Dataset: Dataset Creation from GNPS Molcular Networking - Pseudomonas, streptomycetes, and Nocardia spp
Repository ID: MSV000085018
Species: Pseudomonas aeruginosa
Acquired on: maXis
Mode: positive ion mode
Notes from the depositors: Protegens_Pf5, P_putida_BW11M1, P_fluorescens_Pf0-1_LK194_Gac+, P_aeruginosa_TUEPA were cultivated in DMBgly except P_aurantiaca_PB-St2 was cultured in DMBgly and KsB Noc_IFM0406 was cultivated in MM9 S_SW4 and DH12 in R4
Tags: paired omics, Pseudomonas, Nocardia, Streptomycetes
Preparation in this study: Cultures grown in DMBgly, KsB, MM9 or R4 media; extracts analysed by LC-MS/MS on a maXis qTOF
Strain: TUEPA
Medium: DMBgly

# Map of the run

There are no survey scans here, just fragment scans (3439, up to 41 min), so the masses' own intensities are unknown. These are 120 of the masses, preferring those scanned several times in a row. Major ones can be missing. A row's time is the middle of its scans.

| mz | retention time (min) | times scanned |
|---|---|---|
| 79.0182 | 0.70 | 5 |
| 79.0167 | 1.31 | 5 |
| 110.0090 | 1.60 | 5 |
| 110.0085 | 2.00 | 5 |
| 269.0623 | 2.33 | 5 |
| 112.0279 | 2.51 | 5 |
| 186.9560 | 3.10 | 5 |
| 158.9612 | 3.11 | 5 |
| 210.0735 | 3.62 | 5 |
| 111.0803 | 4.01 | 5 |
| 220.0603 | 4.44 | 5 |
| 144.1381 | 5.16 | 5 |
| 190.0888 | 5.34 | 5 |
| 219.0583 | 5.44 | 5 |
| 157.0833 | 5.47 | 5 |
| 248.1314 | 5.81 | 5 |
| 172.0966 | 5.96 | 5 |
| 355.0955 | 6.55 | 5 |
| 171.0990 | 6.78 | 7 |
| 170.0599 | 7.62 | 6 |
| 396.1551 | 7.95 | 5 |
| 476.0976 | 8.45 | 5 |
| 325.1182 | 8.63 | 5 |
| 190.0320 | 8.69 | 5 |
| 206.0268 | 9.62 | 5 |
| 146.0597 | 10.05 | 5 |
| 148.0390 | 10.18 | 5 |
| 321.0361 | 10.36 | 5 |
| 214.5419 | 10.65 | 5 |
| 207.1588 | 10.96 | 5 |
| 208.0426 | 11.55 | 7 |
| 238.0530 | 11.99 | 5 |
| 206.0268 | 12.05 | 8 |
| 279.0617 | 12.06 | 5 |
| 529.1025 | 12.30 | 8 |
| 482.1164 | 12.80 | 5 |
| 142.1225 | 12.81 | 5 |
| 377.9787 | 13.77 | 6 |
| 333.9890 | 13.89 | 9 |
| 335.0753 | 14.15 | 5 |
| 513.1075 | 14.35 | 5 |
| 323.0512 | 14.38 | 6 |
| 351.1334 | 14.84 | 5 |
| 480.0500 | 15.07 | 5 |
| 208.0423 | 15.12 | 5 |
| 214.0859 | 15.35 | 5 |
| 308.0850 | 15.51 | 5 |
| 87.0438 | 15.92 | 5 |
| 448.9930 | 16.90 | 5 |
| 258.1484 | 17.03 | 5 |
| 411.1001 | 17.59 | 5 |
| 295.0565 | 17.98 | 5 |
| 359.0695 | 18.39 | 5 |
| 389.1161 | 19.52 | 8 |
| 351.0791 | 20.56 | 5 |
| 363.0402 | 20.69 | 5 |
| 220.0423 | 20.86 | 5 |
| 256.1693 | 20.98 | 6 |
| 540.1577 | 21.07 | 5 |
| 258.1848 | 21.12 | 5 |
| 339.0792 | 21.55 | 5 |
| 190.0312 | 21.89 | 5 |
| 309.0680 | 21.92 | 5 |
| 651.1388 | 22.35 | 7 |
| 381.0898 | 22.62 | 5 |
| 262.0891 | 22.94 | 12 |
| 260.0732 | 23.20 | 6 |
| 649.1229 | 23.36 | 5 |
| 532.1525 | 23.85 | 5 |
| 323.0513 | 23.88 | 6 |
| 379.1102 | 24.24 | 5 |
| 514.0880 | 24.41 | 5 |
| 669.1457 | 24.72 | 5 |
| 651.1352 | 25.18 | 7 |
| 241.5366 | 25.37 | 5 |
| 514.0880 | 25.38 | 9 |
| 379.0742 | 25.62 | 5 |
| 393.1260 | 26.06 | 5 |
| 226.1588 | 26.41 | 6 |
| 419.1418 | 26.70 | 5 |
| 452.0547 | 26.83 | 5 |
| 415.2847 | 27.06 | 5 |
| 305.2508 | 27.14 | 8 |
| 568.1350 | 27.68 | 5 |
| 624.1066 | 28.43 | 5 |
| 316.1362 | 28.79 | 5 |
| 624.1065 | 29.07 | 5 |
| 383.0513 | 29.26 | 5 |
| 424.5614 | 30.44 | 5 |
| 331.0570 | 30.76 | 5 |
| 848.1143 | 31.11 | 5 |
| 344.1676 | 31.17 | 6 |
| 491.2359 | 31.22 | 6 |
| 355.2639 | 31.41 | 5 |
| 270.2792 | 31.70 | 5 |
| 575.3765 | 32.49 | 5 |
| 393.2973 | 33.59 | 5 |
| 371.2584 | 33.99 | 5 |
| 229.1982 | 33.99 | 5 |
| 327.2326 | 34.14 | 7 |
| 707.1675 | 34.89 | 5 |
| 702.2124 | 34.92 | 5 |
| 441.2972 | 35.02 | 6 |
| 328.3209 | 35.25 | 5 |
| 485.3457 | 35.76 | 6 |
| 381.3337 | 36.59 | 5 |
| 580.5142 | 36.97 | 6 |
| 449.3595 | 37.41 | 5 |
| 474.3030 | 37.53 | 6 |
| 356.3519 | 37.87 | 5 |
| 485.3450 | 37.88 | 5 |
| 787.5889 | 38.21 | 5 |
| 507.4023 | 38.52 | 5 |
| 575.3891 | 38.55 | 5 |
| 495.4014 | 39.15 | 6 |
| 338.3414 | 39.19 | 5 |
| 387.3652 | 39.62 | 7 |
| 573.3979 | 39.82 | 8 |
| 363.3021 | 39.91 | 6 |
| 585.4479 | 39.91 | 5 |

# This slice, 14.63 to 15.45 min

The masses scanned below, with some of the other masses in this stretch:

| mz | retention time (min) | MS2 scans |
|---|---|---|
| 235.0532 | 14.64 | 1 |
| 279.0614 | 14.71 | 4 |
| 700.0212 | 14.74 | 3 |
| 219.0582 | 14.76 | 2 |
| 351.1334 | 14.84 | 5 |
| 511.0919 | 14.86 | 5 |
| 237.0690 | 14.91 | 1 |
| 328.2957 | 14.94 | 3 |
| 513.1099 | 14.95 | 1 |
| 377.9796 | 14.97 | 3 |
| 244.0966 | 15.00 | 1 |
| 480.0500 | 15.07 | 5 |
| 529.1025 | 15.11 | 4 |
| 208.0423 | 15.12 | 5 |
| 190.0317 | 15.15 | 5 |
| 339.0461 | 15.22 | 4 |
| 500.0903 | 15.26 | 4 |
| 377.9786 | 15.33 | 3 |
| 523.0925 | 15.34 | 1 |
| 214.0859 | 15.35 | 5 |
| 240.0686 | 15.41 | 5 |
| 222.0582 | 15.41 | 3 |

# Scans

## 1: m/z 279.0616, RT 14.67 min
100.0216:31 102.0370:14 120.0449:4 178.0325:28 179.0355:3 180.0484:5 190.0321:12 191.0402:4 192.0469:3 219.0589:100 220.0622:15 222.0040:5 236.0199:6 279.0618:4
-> Ion C13H15N2OS2+, likely [M+H]+ of C13H14N2OS2; structure open.
Annotated peaks:
- 279.0618 precursor
- 236.0199 C11H10NOS2+ (loss of C2H5N)
- 222.0040 C10H8NOS2+ (loss of C3H7N)
- 219.0589 C11H11N2OS+ (loss of C2H4S)
- 180.0484 C9H10NOS+ (loss of C4H5NS)
- 178.0325 C9H8NOS+
- 120.0449 C7H6NO+
- 102.0370 C4H8NS+
- 100.0216 C4H6NS+

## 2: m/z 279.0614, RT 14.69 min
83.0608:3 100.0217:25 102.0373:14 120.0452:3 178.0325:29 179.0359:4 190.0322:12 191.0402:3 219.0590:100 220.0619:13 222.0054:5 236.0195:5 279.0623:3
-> Ion C13H15N2OS2+, likely [M+H]+ of C13H14N2OS2; structure open.
Annotated peaks:
- 279.0623 precursor
- 236.0195 C11H10NOS2+ (loss of C2H5N)
- 219.0590 C11H11N2OS+ (loss of C2H4S)
- 178.0325 C9H8NOS+
- 102.0373 C4H8NS+
- 100.0217 C4H6NS+

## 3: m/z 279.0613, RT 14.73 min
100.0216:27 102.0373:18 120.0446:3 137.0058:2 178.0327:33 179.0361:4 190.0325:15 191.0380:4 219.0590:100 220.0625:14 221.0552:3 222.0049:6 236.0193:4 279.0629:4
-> Ion C13H15N2OS2+, likely [M+H]+ of C13H14N2OS2; structure open.
Annotated peaks:
- 279.0629 precursor
- 236.0193 C11H10NOS2+ (loss of C2H5N)
- 222.0049 C10H8NOS2+ (loss of C3H7N)
- 219.0590 C11H11N2OS+ (loss of C2H4S)
- 178.0327 C9H8NOS+
- 102.0373 C4H8NS+
- 100.0216 C4H6NS+

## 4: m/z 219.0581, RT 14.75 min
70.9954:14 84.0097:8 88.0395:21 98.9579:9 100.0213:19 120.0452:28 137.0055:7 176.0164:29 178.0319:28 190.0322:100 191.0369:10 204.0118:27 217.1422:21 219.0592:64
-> Tentative composition C11H11N2OS+.
Annotated peaks:
- 219.0592 precursor
- 178.0319 C9H8NOS+ (loss of C2H3N)
- 176.0164 C9H6NOS+ (loss of C2H5N)
- 137.0055 C7H5OS+ (loss of C4H6N2)
- 120.0452 C7H6NO+ (loss of C4H5NS)
- 100.0213 C4H6NS+
- 70.9954 C3H3S+

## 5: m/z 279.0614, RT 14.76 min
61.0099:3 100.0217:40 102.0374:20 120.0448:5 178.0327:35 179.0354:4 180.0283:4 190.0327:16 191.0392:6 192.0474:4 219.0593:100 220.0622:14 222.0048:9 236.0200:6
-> Ion C13H15N2OS2+, likely [M+H]+ of C13H14N2OS2; structure open.
Annotated peaks:
- 236.0200 C11H10NOS2+ (loss of C2H5N)
- 222.0048 C10H8NOS2+ (loss of C3H7N)
- 219.0593 C11H11N2OS+ (loss of C2H4S)
- 192.0474 C10H10NOS+ (loss of C3H5NS)
- 178.0327 C9H8NOS+
- 120.0448 C7H6NO+
- 102.0374 C4H8NS+
- 100.0217 C4H6NS+

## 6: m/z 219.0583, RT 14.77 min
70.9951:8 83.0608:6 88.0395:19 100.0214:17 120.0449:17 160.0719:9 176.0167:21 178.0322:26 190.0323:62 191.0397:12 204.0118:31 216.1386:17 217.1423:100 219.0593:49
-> Tentative composition C11H11N2OS+.

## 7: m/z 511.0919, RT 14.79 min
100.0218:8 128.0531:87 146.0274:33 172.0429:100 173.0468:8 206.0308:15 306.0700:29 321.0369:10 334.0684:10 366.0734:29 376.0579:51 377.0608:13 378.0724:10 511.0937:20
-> Ion C24H23N4O3S3+, likely [M+H]+ of C24H22N4O3S3; structure open.
Annotated peaks:
- 511.0937 precursor
- 378.0724 C20H16N3OS2+
- 376.0579 C20H14N3OS2+
- 366.0734 C19H16N3OS2+
- 306.0700 C17H12N3OS+
- 206.0308 C7H12NO2S2+
- 172.0429 C7H10NO2S+
- 146.0274 C5H8NO2S+
- 128.0531 C6H10NS+
- 100.0218 C4H6NS+

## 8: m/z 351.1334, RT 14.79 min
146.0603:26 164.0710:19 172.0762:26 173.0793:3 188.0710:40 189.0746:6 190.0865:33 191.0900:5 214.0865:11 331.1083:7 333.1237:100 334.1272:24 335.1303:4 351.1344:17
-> Ion C20H19N2O4+, likely [M+H]+ of C20H18N2O4; structure open.
Annotated peaks:
- 351.1344 precursor
- 333.1237 C20H17N2O3+ (loss of H2O)
- 214.0865 C13H12NO2+
- 190.0865 C11H12NO2+
- 188.0710 C11H10NO2+
- 172.0762 C11H10NO+
- 164.0710 C9H10NO2+
- 146.0603 C9H8NO+

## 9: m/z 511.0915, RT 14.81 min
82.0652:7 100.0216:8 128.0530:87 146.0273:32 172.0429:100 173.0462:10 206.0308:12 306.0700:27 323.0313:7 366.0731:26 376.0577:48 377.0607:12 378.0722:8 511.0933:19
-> Ion C24H23N4O3S3+, likely [M+H]+ of C24H22N4O3S3; structure open.
Annotated peaks:
- 511.0933 precursor
- 378.0722 C20H16N3OS2+
- 376.0577 C20H14N3OS2+
- 366.0731 C19H16N3OS2+
- 306.0700 C17H12N3OS+
- 206.0308 C7H12NO2S2+
- 172.0429 C7H10NO2S+
- 146.0273 C5H8NO2S+
- 128.0530 C6H10NS+
- 100.0216 C4H6NS+
- 82.0652 C5H8N+

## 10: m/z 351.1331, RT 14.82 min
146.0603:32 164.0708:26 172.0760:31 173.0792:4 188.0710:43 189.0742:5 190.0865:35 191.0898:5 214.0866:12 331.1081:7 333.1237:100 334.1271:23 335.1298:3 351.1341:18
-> Ion C20H19N2O4+, likely [M+H]+ of C20H18N2O4; structure open.
Annotated peaks:
- 351.1341 precursor
- 333.1237 C20H17N2O3+ (loss of H2O)
- 214.0866 C13H12NO2+
- 190.0865 C11H12NO2+
- 188.0710 C11H10NO2+
- 172.0760 C11H10NO+
- 164.0708 C9H10NO2+
- 146.0603 C9H8NO+

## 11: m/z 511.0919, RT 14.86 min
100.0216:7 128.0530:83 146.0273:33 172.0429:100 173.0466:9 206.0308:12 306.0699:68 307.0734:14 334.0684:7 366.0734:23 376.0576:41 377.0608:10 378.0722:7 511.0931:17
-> Ion C24H23N4O3S3+, likely [M+H]+ of C24H22N4O3S3; structure open.
Annotated peaks:
- 511.0931 precursor
- 378.0722 C20H16N3OS2+
- 376.0576 C20H14N3OS2+
- 366.0734 C19H16N3OS2+
- 306.0699 C17H12N3OS+
- 206.0308 C7H12NO2S2+
- 172.0429 C7H10NO2S+
- 146.0273 C5H8NO2S+
- 128.0530 C6H10NS+
- 100.0216 C4H6NS+

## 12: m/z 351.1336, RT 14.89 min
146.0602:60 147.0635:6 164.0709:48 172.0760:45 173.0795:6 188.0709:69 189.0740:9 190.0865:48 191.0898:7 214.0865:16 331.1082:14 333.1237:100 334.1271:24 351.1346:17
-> Ion C20H19N2O4+, likely [M+H]+ of C20H18N2O4; structure open.
Annotated peaks:
- 351.1346 precursor
- 333.1237 C20H17N2O3+ (loss of H2O)
- 214.0865 C13H12NO2+
- 190.0865 C11H12NO2+
- 188.0709 C11H10NO2+
- 172.0760 C11H10NO+
- 164.0709 C9H10NO2+
- 146.0602 C9H8NO+

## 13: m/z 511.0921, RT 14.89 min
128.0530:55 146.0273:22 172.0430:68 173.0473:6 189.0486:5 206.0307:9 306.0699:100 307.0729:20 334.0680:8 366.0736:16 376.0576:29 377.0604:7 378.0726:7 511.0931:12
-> Ion C24H23N4O3S3+, likely [M+H]+ of C24H22N4O3S3; structure open.
Annotated peaks:
- 511.0931 precursor
- 378.0726 C20H16N3OS2+
- 376.0576 C20H14N3OS2+
- 366.0736 C19H16N3OS2+
- 306.0699 C17H12N3OS+
- 206.0307 C7H12NO2S2+
- 189.0486 C10H9N2S+
- 172.0430 C7H10NO2S+
- 146.0273 C5H8NO2S+
- 128.0530 C6H10NS+

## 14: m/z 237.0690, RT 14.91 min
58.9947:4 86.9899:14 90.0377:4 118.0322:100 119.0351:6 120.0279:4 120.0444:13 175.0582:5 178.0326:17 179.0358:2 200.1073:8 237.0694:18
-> Ion C11H13N2O2S+, likely [M+H]+ of C11H12N2O2S; structure open.
Annotated peaks:
- 237.0694 precursor
- 178.0326 C9H8NOS+ (loss of C2H5NO)
- 120.0444 C7H6NO+
- 118.0322 C4H8NOS+
- 86.9899 C3H3OS+
Structure candidates for C11H12N2O2S [M+H]+, most likely first:
- 19% CNC(=O)C1CSC(c2ccccc2O)=N1 (in silico)
- 81% other

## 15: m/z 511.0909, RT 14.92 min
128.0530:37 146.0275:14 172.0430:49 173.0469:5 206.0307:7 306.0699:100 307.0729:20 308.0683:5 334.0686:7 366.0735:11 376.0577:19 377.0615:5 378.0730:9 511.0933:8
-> Ion C24H23N4O3S3+, likely [M+H]+ of C24H22N4O3S3; structure open.
Annotated peaks:
- 511.0933 precursor
- 378.0730 C20H16N3OS2+
- 376.0577 C20H14N3OS2+
- 366.0735 C19H16N3OS2+
- 306.0699 C17H12N3OS+
- 206.0307 C7H12NO2S2+
- 172.0430 C7H10NO2S+
- 146.0275 C5H8NO2S+
- 128.0530 C6H10NS+

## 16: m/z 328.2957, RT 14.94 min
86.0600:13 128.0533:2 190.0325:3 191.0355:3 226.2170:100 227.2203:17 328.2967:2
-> Ion C18H38N3O2+, likely [M+H]+ of C18H37N3O2; structure open.
Annotated peaks:
- 328.2967 precursor
- 226.2170 C14H28NO+
- 86.0600 C4H8NO+
Structure candidates for C18H37N3O2 [M+H]+, most likely first:
- 20% CCCCCCCCCCCC(=O)NCCNCCNC(C)=O (in silico)
- 80% other

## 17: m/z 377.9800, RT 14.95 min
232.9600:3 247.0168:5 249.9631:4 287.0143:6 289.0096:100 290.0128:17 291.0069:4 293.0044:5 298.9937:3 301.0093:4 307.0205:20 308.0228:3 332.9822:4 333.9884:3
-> Reads as iron adduct ion (FeC12H15O8Cl+). This scan alone may not settle the call.

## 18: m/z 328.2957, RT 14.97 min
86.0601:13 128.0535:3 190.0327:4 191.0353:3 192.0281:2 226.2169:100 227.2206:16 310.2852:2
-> Ion C18H38N3O2+, likely [M+H]+ of C18H37N3O2; structure open.
Annotated peaks:
- 226.2169 C14H28NO+
- 86.0601 C4H8NO+
Structure candidates for C18H37N3O2 [M+H]+, most likely first:
- 20% CCCCCCCCCCCC(=O)NCCNCCNC(C)=O (in silico)
- 80% other

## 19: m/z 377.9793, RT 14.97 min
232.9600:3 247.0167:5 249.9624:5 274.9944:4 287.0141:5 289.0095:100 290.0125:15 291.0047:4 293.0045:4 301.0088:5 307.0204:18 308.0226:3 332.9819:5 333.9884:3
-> Reads as iron adduct ion (FeC12H15O8Cl+).

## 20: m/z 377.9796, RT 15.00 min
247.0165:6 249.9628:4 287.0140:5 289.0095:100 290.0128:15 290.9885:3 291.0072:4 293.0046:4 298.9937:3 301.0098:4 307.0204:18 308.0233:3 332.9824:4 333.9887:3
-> Reads as iron adduct ion (FeC12H15O8Cl+).

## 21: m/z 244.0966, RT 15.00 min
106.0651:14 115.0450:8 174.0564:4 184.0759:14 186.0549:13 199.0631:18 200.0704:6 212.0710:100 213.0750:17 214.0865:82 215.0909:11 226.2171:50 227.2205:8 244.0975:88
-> The ion is C14H14NO3+.
Annotated peaks:
- 244.0975 precursor
- 214.0865 C13H12NO2+ (loss of CH2O)
- 212.0710 C13H10NO2+ (loss of CH4O)
- 200.0704 C12H10NO2+ (loss of C2H4O)
- 199.0631 C12H9NO2+•
- 186.0549 C11H8NO2+ (loss of C3H6O)
- 184.0759 C12H10NO+ (loss of C2H4O2)
- 106.0651 C7H8N+

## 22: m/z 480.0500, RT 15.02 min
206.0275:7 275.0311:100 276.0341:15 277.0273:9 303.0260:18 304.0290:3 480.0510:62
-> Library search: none. Tentative formulas, best first: C14H20NNaO14P+, score 0.28.

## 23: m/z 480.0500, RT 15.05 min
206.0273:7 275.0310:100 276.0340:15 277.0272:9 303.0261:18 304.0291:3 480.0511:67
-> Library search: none. Tentative formulas, best first: C14H20NNaO14P+, score 0.27.

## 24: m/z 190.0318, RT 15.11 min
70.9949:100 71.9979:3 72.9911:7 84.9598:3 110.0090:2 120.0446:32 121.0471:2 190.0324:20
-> [M+H-H2O]+ of C10H9NO2S; a weak lead is Aeruginol, OCc1csc(-c2ccccc2O)n1 or something close to it.
Annotated peaks:
- 120.0446 C7H6NO+ (loss of C3H2S)
- 70.9949 C3H3S+
Structure candidates for C10H9NO2S [M+H-H2O]+, most likely first:
- 46% Aeruginol, OCc1csc(-c2ccccc2O)n1
- 54% other

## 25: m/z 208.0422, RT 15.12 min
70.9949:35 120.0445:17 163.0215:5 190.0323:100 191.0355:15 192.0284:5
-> Appears at about the same time as scan 24, and together they fit one molecule, C10H9NO2S, as [M+H-H2O]+ there and [M+H]+ here. The ion is then C10H10NO2S+.
Annotated peaks:
- 163.0215 C9H7OS+ (loss of CH3NO)
- 120.0445 C7H6NO+ (loss of C3H4OS)
- 70.9949 C3H3S+
Structure candidates for C10H9NO2S [M+H]+, most likely first:
- 29% Aeruginol, OCc1csc(-c2ccccc2O)n1
- 7% 4-[4-(hydroxymethyl)-1,3-thiazol-2-yl]phenol, OCc1csc(-c2ccc(O)cc2)n1
- 64% other

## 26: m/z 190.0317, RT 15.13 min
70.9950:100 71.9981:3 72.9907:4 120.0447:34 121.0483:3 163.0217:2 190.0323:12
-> Tentative composition C10H8NOS+.
Annotated peaks:
- 120.0447 C7H6NO+ (loss of C3H2S)
- 70.9950 C3H3S+

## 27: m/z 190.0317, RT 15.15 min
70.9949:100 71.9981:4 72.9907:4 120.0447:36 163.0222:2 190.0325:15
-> Tentative composition C10H8NOS+.
Annotated peaks:
- 120.0447 C7H6NO+ (loss of C3H2S)
- 70.9949 C3H3S+

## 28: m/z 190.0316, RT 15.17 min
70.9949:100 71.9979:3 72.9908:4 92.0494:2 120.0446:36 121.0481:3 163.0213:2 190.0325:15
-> Tentative composition C10H8NOS+.
Annotated peaks:
- 120.0446 C7H6NO+ (loss of C3H2S)
- 70.9949 C3H3S+

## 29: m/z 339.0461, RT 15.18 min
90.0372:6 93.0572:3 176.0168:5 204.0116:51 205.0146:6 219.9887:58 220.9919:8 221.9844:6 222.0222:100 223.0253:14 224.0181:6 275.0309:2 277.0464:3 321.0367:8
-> Ion C14H15N2O4S2+, likely [M+H]+ of C14H14N2O4S2; structure open.
Annotated peaks:
- 321.0367 C14H13N2O3S2+ (loss of H2O)
- 222.0222 C10H8NO3S+
- 219.9887 C10H6NOS2+
- 204.0116 C10H6NO2S+
- 176.0168 C9H6NOS+
- 90.0372 C3H8NS+

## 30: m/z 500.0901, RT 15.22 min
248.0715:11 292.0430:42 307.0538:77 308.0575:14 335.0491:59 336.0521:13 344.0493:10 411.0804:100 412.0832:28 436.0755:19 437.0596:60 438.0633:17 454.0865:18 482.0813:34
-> Best formula C24H11F2N7O4 as [M+H]+; not identified further.
Annotated peaks:
- 454.0865 C23H10F2N7O2+ (loss of CH2O2)

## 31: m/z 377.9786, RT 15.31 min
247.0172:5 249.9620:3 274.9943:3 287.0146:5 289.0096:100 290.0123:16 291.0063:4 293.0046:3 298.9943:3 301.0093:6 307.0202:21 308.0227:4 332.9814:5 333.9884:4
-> Reads as iron adduct ion (FeC12H15O8Cl+).

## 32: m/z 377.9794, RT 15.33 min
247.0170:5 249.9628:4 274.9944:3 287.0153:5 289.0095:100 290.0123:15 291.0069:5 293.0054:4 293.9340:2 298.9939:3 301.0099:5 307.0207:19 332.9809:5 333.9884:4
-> Reads as iron adduct ion (FeC12H15O8Cl+).

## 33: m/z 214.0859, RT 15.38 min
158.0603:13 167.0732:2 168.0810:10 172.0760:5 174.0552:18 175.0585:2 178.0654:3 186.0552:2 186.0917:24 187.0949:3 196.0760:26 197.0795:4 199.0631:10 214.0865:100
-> The ion is C13H12NO2+.
Annotated peaks:
- 214.0865 precursor
- 199.0631 C12H9NO2+•
- 196.0760 C13H10NO+ (loss of H2O)
- 186.0917 C12H12NO+ (loss of CO)
- 186.0552 C11H8NO2+ (loss of C2H4)
- 178.0654 C13H8N+ (loss of 2 H2O)
- 174.0552 C10H8NO2+ (loss of C3H4)
- 172.0760 C11H10NO+ (loss of C2H2O)
- 168.0810 C12H10N+ (loss of CH2O2)
- 158.0603 C10H8NO+ (loss of C3H4O)

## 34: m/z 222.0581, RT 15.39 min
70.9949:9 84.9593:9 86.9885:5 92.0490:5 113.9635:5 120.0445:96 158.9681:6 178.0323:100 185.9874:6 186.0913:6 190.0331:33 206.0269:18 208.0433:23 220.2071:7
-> The ion is C11H12NO2S+.
Annotated peaks:
- 208.0433 C10H10NO2S+ (loss of CH2)
- 206.0269 C10H8NO2S+ (loss of CH4)
- 178.0323 C9H8NOS+ (loss of C2H4O)
- 120.0445 C7H6NO+
- 92.0490 C6H6N+
- 70.9949 C3H3S+

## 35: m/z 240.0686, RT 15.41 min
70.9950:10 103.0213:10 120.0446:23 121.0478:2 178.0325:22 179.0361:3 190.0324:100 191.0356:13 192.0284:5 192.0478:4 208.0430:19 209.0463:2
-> Ion C11H14NO3S+, likely [M+H]+ of C11H13NO3S; structure open.
Annotated peaks:
- 208.0430 C10H10NO2S+ (loss of CH4O)
- 178.0325 C9H8NOS+ (loss of C2H6O2)
- 120.0446 C7H6NO+
- 103.0213 C4H7OS+
- 70.9950 C3H3S+
Structure candidates for C11H13NO3S [M+H]+, most likely first:
- 9% COC(O)C1CSC(c2ccccc2O)=N1 (in silico)
- 4% COCC1(O)CSC(c2ccccc2O)=N1 (in silico)
- 3% COC1(CO)CSC(c2ccccc2O)=N1 (in silico)
- 3% COC1SC(c2ccccc2O)=NC1CO (in silico)
- 81% other

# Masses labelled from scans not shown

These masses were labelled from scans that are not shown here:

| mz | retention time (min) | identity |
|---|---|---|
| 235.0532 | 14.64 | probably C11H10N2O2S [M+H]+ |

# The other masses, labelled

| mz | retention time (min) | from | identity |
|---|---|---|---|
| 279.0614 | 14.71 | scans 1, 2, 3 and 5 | probably C13H14N2OS2 [M+H]+ |
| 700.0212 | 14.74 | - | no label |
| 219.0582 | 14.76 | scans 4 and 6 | tentatively C11H11N2OS+ |
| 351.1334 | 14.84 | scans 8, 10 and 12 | probably C20H18N2O4 [M+H]+ |
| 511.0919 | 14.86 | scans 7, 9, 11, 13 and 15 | probably C24H22N4O3S3 [M+H]+ |
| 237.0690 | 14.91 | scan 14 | probably C11H12N2O2S [M+H]+ |
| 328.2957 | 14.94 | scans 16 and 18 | probably C18H37N3O2 [M+H]+ |
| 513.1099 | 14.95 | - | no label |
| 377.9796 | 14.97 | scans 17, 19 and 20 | probably an iron adduct ion |
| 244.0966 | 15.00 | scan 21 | C14H14NO3+ |
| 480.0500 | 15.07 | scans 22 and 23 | no label |
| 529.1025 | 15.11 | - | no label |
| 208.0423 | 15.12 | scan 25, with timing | probably [M+H]+ of the molecule that gives 190.0317 (tentatively Aeruginol or an isomer) |
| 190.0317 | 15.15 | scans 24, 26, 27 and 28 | tentatively Aeruginol or an isomer, C10H9NO2S [M+H-H2O]+ |
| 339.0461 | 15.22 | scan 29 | probably C14H14N2O4S2 [M+H]+ |
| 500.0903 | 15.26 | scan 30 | probably C24H11F2N7O4 [M+H]+ |
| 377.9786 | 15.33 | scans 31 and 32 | probably an iron adduct ion |
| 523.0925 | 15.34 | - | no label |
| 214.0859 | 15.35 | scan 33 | C13H12NO2+ |
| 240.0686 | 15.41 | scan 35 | probably C11H13NO3S [M+H]+ |
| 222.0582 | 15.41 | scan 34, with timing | probably [M+H-H2O]+ of the molecule that gives 240.0686 (C11H13NO3S) |

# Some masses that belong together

- At 15.15 min, 2 masses probably come from one molecule, tentatively Aeruginol or an isomer (C10H9NO2S): 190.0317 [M+H-H2O]+ and 208.0423 [M+H]+.
- At 15.41 min, 2 masses probably come from one molecule, C11H13NO3S: 240.0686 [M+H]+ and 222.0582 [M+H-H2O]+.